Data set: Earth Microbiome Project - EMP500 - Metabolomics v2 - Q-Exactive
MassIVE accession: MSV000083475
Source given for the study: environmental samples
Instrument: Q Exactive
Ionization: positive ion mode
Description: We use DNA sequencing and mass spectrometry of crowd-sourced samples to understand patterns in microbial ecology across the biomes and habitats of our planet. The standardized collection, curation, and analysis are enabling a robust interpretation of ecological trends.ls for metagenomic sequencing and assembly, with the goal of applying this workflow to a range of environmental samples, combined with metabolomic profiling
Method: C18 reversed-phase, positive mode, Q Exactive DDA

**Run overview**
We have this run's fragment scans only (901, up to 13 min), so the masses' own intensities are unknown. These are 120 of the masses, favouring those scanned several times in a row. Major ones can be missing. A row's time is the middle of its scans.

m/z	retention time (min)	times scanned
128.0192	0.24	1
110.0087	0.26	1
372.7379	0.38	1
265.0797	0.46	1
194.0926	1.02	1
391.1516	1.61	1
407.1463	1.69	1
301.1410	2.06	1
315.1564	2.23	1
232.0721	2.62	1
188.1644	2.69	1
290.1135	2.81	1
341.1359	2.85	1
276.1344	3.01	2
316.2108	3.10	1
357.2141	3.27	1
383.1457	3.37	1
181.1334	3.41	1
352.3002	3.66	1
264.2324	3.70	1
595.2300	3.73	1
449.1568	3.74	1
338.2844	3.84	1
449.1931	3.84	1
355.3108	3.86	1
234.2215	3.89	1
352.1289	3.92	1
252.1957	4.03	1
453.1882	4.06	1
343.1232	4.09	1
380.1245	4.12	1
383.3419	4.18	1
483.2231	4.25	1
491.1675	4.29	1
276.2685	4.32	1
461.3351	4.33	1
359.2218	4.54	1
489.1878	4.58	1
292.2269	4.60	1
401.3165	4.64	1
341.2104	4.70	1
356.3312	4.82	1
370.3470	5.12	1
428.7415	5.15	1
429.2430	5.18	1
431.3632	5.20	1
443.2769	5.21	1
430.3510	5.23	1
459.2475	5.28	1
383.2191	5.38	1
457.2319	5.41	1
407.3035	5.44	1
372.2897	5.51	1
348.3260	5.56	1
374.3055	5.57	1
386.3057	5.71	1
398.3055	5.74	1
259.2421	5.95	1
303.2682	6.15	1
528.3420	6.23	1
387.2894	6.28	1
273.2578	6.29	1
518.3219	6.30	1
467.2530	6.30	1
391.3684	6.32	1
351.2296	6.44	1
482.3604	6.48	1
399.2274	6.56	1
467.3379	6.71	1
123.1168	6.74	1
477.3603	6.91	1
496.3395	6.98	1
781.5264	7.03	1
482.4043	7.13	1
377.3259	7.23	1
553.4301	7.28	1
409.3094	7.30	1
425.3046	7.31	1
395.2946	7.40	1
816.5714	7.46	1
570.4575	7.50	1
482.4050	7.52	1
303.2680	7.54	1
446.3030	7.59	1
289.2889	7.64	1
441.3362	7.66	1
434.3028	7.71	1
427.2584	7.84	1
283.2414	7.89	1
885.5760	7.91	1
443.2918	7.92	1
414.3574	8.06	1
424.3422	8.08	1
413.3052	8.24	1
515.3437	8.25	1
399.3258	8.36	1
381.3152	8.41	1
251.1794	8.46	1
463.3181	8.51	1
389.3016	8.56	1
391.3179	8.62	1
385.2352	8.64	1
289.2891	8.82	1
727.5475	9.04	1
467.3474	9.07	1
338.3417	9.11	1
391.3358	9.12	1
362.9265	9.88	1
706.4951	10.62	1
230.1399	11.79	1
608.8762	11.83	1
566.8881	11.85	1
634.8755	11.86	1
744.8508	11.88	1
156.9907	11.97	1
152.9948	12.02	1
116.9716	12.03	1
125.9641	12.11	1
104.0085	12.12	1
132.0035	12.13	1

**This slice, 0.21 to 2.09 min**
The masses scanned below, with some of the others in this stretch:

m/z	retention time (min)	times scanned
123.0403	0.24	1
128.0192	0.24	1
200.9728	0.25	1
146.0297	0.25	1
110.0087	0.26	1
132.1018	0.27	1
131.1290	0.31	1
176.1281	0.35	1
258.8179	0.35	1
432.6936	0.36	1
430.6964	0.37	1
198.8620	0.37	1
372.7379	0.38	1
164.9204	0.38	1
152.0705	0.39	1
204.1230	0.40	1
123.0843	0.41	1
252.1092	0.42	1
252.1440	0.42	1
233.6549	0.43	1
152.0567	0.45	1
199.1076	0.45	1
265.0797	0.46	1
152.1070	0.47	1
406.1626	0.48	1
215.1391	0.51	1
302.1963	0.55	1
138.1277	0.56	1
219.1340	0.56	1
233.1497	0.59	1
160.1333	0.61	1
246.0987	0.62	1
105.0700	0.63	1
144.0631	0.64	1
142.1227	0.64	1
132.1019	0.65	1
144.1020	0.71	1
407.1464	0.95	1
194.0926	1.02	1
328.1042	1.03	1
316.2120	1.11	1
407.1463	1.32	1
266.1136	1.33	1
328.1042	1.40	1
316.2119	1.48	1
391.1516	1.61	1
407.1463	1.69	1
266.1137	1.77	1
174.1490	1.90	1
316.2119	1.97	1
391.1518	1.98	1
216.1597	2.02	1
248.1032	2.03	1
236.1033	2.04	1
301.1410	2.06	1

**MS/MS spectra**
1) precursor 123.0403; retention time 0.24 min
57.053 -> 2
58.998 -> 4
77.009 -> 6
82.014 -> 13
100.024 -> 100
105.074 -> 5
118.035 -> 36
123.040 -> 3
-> Probably not a sample metabolite as such: magnesium adduct ion, MgC4H7N2O+.

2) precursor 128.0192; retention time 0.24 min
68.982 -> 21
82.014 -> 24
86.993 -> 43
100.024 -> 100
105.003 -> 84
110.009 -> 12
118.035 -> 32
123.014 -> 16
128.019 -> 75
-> Probably not a sample metabolite as such: magnesium adduct ion, MgC3H6NO3+.

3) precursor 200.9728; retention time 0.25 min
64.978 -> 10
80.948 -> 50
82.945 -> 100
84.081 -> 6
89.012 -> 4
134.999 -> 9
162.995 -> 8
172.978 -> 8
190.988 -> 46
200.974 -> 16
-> Probably not a sample metabolite as such: calcium adduct ion, CaC8H3NO3+. This scan alone may not settle the call.

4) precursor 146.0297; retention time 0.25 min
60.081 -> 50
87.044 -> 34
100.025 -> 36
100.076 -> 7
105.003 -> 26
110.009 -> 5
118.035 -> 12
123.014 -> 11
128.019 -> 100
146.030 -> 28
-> Probably not a sample metabolite as such: magnesium adduct ion, MgC3H8NO4+.

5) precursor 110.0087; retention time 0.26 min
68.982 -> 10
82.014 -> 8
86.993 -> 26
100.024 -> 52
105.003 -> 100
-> Probably not a sample metabolite as such: magnesium adduct ion, MgC3H4NO2+.

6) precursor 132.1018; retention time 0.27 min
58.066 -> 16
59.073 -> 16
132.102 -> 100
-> Ion formula C6H14NO2+; adduct and structure open.
Assigned peaks:
58.066 C3H8N+ (C3H6O2 lost)
132.102 precursor

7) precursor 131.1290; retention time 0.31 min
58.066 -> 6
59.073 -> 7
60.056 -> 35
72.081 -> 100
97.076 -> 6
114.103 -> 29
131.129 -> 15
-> Agmatine, N=C(N)NCCCCN; C5H14N4, [M+H]+. No standard was run. Class: Organonitrogen compounds.
Assigned peaks:
58.066 C3H8N+ (C2H7N3 lost)
72.081 C4H10N+ (piece *CCCCN)
114.103 C5H12N3+ (NH3 lost)
131.129 precursor
Structure candidates for C5H14N4 [M+H]+, most likely first:
Agmatine, N=C(N)NCCCCN (95%)
none of these (5%)

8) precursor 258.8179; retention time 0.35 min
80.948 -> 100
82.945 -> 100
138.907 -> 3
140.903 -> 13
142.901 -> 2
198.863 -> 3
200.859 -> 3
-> Likely inorganic or metal-containing ion.

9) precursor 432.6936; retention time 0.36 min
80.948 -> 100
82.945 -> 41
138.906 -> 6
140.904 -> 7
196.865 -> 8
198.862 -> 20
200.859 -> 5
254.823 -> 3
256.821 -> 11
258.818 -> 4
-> Likely inorganic or metal-containing ion.

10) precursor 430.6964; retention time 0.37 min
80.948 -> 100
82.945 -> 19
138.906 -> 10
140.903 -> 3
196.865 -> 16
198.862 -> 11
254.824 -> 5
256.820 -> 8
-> Likely inorganic or metal-containing ion.

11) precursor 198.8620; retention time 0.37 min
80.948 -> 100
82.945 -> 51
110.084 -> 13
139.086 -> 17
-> Likely inorganic or metal-containing ion.

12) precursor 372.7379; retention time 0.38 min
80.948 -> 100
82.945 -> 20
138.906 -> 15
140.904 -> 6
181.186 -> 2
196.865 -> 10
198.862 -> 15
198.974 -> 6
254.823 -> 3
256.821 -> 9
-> Likely inorganic or metal-containing ion.

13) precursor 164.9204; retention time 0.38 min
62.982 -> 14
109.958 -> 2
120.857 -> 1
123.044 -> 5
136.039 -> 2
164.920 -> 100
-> Likely inorganic or metal-containing ion.

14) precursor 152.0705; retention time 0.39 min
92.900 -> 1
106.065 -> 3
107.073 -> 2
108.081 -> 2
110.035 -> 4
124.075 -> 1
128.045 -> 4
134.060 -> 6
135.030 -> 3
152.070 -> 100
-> Likely formula C8H9NO2 ([M+H]+, ion C8H10NO2+).

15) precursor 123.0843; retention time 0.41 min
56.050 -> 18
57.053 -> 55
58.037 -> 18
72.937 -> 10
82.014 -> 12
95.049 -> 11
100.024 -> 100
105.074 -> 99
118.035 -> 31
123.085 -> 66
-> Neutral losses: H2O to 105.074.

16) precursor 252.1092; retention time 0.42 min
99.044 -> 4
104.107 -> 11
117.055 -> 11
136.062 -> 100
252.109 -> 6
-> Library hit: Deoxyadenosine; C10H13N5O3; [M+H]+; Nc1ncnc2c1ncn2C1CC(O)C(CO)O1.
Assigned peaks:
99.044 C5H7O2+
117.055 C5H9O3+ (piece *C1CC(O)C(CO)O1)
136.062 C5H6N5+ protonated adenine
252.109 precursor

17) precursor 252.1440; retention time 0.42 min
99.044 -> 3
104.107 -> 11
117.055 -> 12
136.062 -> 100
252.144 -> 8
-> Tentative composition C10H22NO6+. This scan alone may not settle the call.

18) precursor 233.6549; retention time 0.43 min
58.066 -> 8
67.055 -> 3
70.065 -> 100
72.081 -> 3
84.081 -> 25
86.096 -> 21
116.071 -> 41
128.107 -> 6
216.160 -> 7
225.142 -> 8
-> Unassigned.

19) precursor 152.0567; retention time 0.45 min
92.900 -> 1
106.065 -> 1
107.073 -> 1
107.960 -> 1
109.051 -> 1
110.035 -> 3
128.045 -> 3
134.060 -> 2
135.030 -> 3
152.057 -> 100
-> Ion formula C5H6N5O+; adduct and structure open.

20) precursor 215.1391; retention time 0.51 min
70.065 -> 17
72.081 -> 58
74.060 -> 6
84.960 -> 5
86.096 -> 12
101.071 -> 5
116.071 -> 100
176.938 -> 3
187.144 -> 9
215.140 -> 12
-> C10H18N2O3, seen as [M+H]+. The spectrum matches Valylproline, CC(C)C(N)C(=O)N1CCCC1C(=O)O (MSI level 2).
Assigned peaks:
70.065 C4H8N+ pyrrolinium (proline/pyrrolidine immonium)
72.081 C4H10N+ valine immonium
74.060 C3H8NO+
86.096 C5H12N+
116.071 C5H10NO2+ (piece *N1CCCC1C(=O)O)
215.140 precursor

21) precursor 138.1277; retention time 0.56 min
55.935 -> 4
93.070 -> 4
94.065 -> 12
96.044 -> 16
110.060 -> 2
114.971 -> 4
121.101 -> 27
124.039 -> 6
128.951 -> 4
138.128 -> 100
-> Ion formula C9H16N+; adduct and structure open.
Assigned peaks:
93.070 C7H9+ (C2H7N lost)
94.065 C6H8N+ (C3H8 lost)
138.128 precursor

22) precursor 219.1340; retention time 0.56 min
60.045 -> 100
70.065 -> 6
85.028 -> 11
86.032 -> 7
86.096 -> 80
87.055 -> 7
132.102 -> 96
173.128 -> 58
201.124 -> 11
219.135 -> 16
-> C9H18N2O4, seen as [M+H]+. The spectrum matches Serylleucine, CC(C)CC(NC(=O)C(N)CO)C(=O)O (MSI level 2). Stereochemistry is not determined.
Assigned peaks:
60.045 C2H6NO+
70.065 C4H8N+
86.096 C5H12N+
87.055 C3H7N2O+
132.102 C6H14NO2+ (C3H5NO2 lost)
173.128 C8H17N2O2+ (CH2O2 lost)
201.124 C9H17N2O3+ (H2O lost)
219.135 precursor

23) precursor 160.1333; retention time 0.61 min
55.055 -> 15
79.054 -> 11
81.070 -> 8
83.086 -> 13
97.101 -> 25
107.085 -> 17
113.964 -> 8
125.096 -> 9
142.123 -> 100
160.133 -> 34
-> Ion formula C8H18NO2+; adduct and structure open.
Assigned peaks:
55.055 C4H7+
79.054 C6H7+
81.070 C6H9+
83.086 C6H11+ (C2H7NO2 lost)
97.101 C7H13+ (CH5NO2 lost)
107.085 C8H11+ (2 H2O + NH3 lost)
125.096 C8H13O+ (H2O + NH3 lost)
142.123 C8H16NO+ (H2O lost)
160.133 precursor

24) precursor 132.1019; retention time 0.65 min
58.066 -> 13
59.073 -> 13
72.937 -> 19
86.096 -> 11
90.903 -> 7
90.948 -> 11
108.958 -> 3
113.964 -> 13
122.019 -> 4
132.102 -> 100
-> Ion formula C6H14NO2+; adduct and structure open. May be an in-source fragment.

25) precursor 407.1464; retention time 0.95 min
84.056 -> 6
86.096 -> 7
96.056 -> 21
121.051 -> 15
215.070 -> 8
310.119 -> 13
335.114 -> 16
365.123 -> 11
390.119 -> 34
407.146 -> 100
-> Candidate ion formulas, none certain: C20H19N6O4+ 0.55. The first would be C20H18N6O4 as [M+H]+. If C20H19N6O4+: fragments: 390.119 C20H16N5O4+, 335.114 C18H15N4O3+, 310.119 C17H16N3O3+, 215.070 C13H11O3+, 121.051 C5H5N4+, 96.056 C4H6N3+, 84.056 C3H6N3+. Neutral losses: NH3 to 390.119.

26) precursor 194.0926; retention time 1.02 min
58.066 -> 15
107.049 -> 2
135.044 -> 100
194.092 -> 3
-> Tentative composition C9H12N3O2+.
Assigned peaks:
58.066 C3H8N+
135.044 C8H7O2+ (CH5N3 lost)
194.092 precursor

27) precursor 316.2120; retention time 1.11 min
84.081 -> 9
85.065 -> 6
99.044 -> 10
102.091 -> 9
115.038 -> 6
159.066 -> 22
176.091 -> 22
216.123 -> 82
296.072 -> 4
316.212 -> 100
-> [M+H]+ of C16H29NO5; best candidate, uncertain: COC(=O)CCC(=O)OCCN1C(C)(C)CC(O)CC1(C)C.
Assigned peaks:
84.081 C5H10N+
85.065 C5H9O+
99.044 C5H7O2+
102.091 C5H12NO+
115.038 C5H7O3+
159.066 C7H11O4+
176.091 C7H14NO4+
216.123 C10H18NO4+
316.212 precursor
Structure candidates for C16H29NO5 [M+H]+, most likely first:
COC(=O)CCC(=O)OCCN1C(C)(C)CC(O)CC1(C)C (65%)
C=C(CC(=O)OC)OOCCN1C(C)(C)CC(O)CC1(C)C (6%)
COC(=O)CCC(=O)OCCN1C(C)(C)CCC(O)C1(C)C (3%)
none of these (26%)

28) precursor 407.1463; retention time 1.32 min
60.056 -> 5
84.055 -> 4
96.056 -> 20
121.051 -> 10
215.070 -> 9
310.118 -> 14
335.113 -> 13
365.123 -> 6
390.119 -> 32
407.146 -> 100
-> Candidate ion formulas, none certain: C20H19N6O4+ 0.73. The first would be C20H18N6O4 as [M+H]+. If C20H19N6O4+: fragments: 390.119 C20H16N5O4+, 365.123 C19H17N4O4+, 335.113 C18H15N4O3+, 310.118 C17H16N3O3+, 215.070 C13H11O3+, 121.051 C5H5N4+, 96.056 C4H6N3+, 84.055 C3H6N3+. Neutral losses: NH3 to 390.119.

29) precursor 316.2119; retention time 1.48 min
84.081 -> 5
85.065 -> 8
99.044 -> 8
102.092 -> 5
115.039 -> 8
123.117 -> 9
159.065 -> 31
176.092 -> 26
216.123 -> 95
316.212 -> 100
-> [M+H]+ of C16H29NO5; best candidate, uncertain: COC(=O)CCC(=O)OCCN1C(C)(C)CC(O)CC1(C)C.
Assigned peaks:
84.081 C5H10N+
85.065 C5H9O+
99.044 C5H7O2+
102.092 C5H12NO+
115.039 C5H7O3+
123.117 C9H15+
159.065 C7H11O4+
176.092 C7H14NO4+
216.123 C10H18NO4+
316.212 precursor
Structure candidates for C16H29NO5 [M+H]+, most likely first:
COC(=O)CCC(=O)OCCN1C(C)(C)CC(O)CC1(C)C (66%)
C=C(CC(=O)OC)OOCCN1C(C)(C)CC(O)CC1(C)C (6%)
COC(=O)CCC(=O)OCCN1C(C)(C)CCC(O)C1(C)C (3%)
none of these (25%)

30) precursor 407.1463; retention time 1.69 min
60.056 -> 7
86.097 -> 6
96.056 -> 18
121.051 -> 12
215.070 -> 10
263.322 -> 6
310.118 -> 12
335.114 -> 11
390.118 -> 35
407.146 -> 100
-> Small ions: 121.051 C5H5N4+, 96.056 C4H6N3+, 86.097 C5H12N+. Commonly read as 86.097 (leucine or isoleucine immonium), though other structures fit.

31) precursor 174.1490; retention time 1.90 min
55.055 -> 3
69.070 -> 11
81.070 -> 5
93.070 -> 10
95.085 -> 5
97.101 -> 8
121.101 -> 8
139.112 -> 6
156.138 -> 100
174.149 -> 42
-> [M+H]+ of C9H19NO2; best candidate, uncertain: 9-aminononanoic acid, NCCCCCCCCC(=O)O.
Assigned peaks:
69.070 C5H9+
81.070 C6H9+
93.070 C7H9+
95.085 C7H11+
97.101 C7H13+ (C2H7NO2 lost)
139.112 C9H15O+ (H2O + NH3 lost)
156.138 C9H18NO+ (H2O lost)
174.149 precursor
Structure candidates for C9H19NO2 [M+H]+, most likely first:
9-aminononanoic acid, NCCCCCCCCC(=O)O (67%)
none of these (33%)

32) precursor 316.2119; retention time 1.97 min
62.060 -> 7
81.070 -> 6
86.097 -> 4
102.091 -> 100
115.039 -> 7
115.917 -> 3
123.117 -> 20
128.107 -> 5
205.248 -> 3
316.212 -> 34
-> Likely formula C16H29NO5 ([M+H]+, ion C16H30NO5+). Class: Fatty Acyls.
Assigned peaks:
62.060 C2H8NO+
81.070 C6H9+
86.097 C5H12N+
102.091 C5H12NO+
115.039 C5H7O3+
123.117 C9H15+
128.107 C7H14NO+
316.212 precursor
Structure candidates for C16H29NO5 [M+H]+, most likely first:
COC(=O)CCC(=O)OCCN1C(C)(C)CC(O)CC1(C)C (11%)
CC1(C)CC(OC(=O)CCCC(=O)O)CC(C)(C)N1CCO (in silico) (3%)
COC(=O)CCC(=O)OC1CC(C)(C)N(CCO)C(C)(C)C1 (in silico) (3%)
none of these (83%)

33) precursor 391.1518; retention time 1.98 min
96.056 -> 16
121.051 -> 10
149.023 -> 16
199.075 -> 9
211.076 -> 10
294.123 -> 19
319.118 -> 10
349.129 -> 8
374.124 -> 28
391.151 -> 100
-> Likely formula C20H18N6O3 ([M+H]+, ion C20H19N6O3+).
Assigned peaks:
96.056 C4H6N3+
121.051 C5H5N4+
149.023 C8H5O3+
199.075 C13H11O2+
211.076 C14H11O2+
294.123 C15H14N6O+•
319.118 C18H15N4O2+ (C2H4N2O lost)
349.129 C19H17N4O3+ (CH2N2 lost)
391.151 precursor

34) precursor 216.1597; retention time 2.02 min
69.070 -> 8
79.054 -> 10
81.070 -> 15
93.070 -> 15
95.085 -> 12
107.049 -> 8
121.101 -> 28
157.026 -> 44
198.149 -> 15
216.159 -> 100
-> Tentative composition C11H22NO3+.
Assigned peaks:
69.070 C5H9+
79.054 C6H7+
81.070 C6H9+
93.070 C7H9+
95.085 C7H11+
107.049 C7H7O+
198.149 C11H20NO2+ (H2O lost)
216.159 precursor

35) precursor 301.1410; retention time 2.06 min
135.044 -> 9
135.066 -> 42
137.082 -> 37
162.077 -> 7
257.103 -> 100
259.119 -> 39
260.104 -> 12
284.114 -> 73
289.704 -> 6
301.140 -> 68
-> Tentative composition C14H17N6O2+.
Assigned peaks:
135.044 C8H7O2+
135.066 C6H7N4+
137.082 C6H9N4+
162.077 C7H8N5+
257.103 C13H13N4O2+ (CH4N2 lost)
259.119 C13H15N4O2+ (CH2N2 lost)
284.114 C14H14N5O2+ (NH3 lost)
301.140 precursor

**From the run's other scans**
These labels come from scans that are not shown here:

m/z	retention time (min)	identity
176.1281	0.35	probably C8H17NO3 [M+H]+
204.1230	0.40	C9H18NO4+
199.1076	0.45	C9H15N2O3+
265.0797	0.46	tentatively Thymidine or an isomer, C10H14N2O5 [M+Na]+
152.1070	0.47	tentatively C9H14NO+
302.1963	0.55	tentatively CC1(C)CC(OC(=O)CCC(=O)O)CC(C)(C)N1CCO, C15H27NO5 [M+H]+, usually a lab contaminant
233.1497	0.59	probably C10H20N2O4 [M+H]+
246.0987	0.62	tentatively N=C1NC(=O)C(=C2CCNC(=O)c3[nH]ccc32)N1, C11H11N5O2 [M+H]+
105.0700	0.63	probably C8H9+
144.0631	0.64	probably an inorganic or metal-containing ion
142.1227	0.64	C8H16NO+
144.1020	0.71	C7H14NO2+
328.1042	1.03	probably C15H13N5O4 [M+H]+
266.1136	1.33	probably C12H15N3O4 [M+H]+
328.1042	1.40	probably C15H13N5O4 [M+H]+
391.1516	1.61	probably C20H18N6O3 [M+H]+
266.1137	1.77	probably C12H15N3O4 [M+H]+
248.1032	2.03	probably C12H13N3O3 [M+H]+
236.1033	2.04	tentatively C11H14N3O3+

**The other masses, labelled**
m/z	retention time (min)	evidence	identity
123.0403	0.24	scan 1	probably a magnesium adduct ion
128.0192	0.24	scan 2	probably a magnesium adduct ion
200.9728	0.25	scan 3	probably a calcium adduct ion
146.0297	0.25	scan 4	probably a magnesium adduct ion
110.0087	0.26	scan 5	probably a magnesium adduct ion
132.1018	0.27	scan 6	C6H14NO2+
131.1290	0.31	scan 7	Agmatine, C5H14N4 [M+H]+
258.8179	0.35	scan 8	probably an inorganic or metal-containing ion
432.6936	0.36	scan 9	probably an inorganic or metal-containing ion
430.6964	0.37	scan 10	probably an inorganic or metal-containing ion
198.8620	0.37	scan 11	probably an inorganic or metal-containing ion
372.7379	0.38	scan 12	probably an inorganic or metal-containing ion
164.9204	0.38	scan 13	probably an inorganic or metal-containing ion
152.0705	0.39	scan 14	probably C8H9NO2 [M+H]+
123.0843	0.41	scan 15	unknown
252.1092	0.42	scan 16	putatively Deoxyadenosine, C10H13N5O3 [M+H]+
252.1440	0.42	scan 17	tentatively C10H22NO6+
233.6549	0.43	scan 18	unknown
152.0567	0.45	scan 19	probably C5H6N5O+
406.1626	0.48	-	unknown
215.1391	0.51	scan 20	putatively Valylproline, C10H18N2O3 [M+H]+
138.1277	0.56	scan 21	C9H16N+
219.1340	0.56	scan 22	putatively Serylleucine or an isomer, C9H18N2O4 [M+H]+
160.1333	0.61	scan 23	C8H18NO2+
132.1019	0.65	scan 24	probably C6H14NO2+
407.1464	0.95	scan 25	unknown
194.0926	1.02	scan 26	tentatively C9H12N3O2+
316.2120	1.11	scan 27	tentatively COC(=O)CCC(=O)OCCN1C(C)(C)CC(O)CC1(C)C, C16H29NO5 [M+H]+, usually a lab contaminant
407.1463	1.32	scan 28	unknown
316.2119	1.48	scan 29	tentatively COC(=O)CCC(=O)OCCN1C(C)(C)CC(O)CC1(C)C, C16H29NO5 [M+H]+, usually a lab contaminant
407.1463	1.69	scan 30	unknown
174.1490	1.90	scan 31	tentatively 9-aminononanoic acid, C9H19NO2 [M+H]+
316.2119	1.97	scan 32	probably C16H29NO5 [M+H]+
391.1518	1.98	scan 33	probably C20H18N6O3 [M+H]+
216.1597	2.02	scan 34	tentatively C11H22NO3+
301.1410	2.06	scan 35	tentatively C14H17N6O2+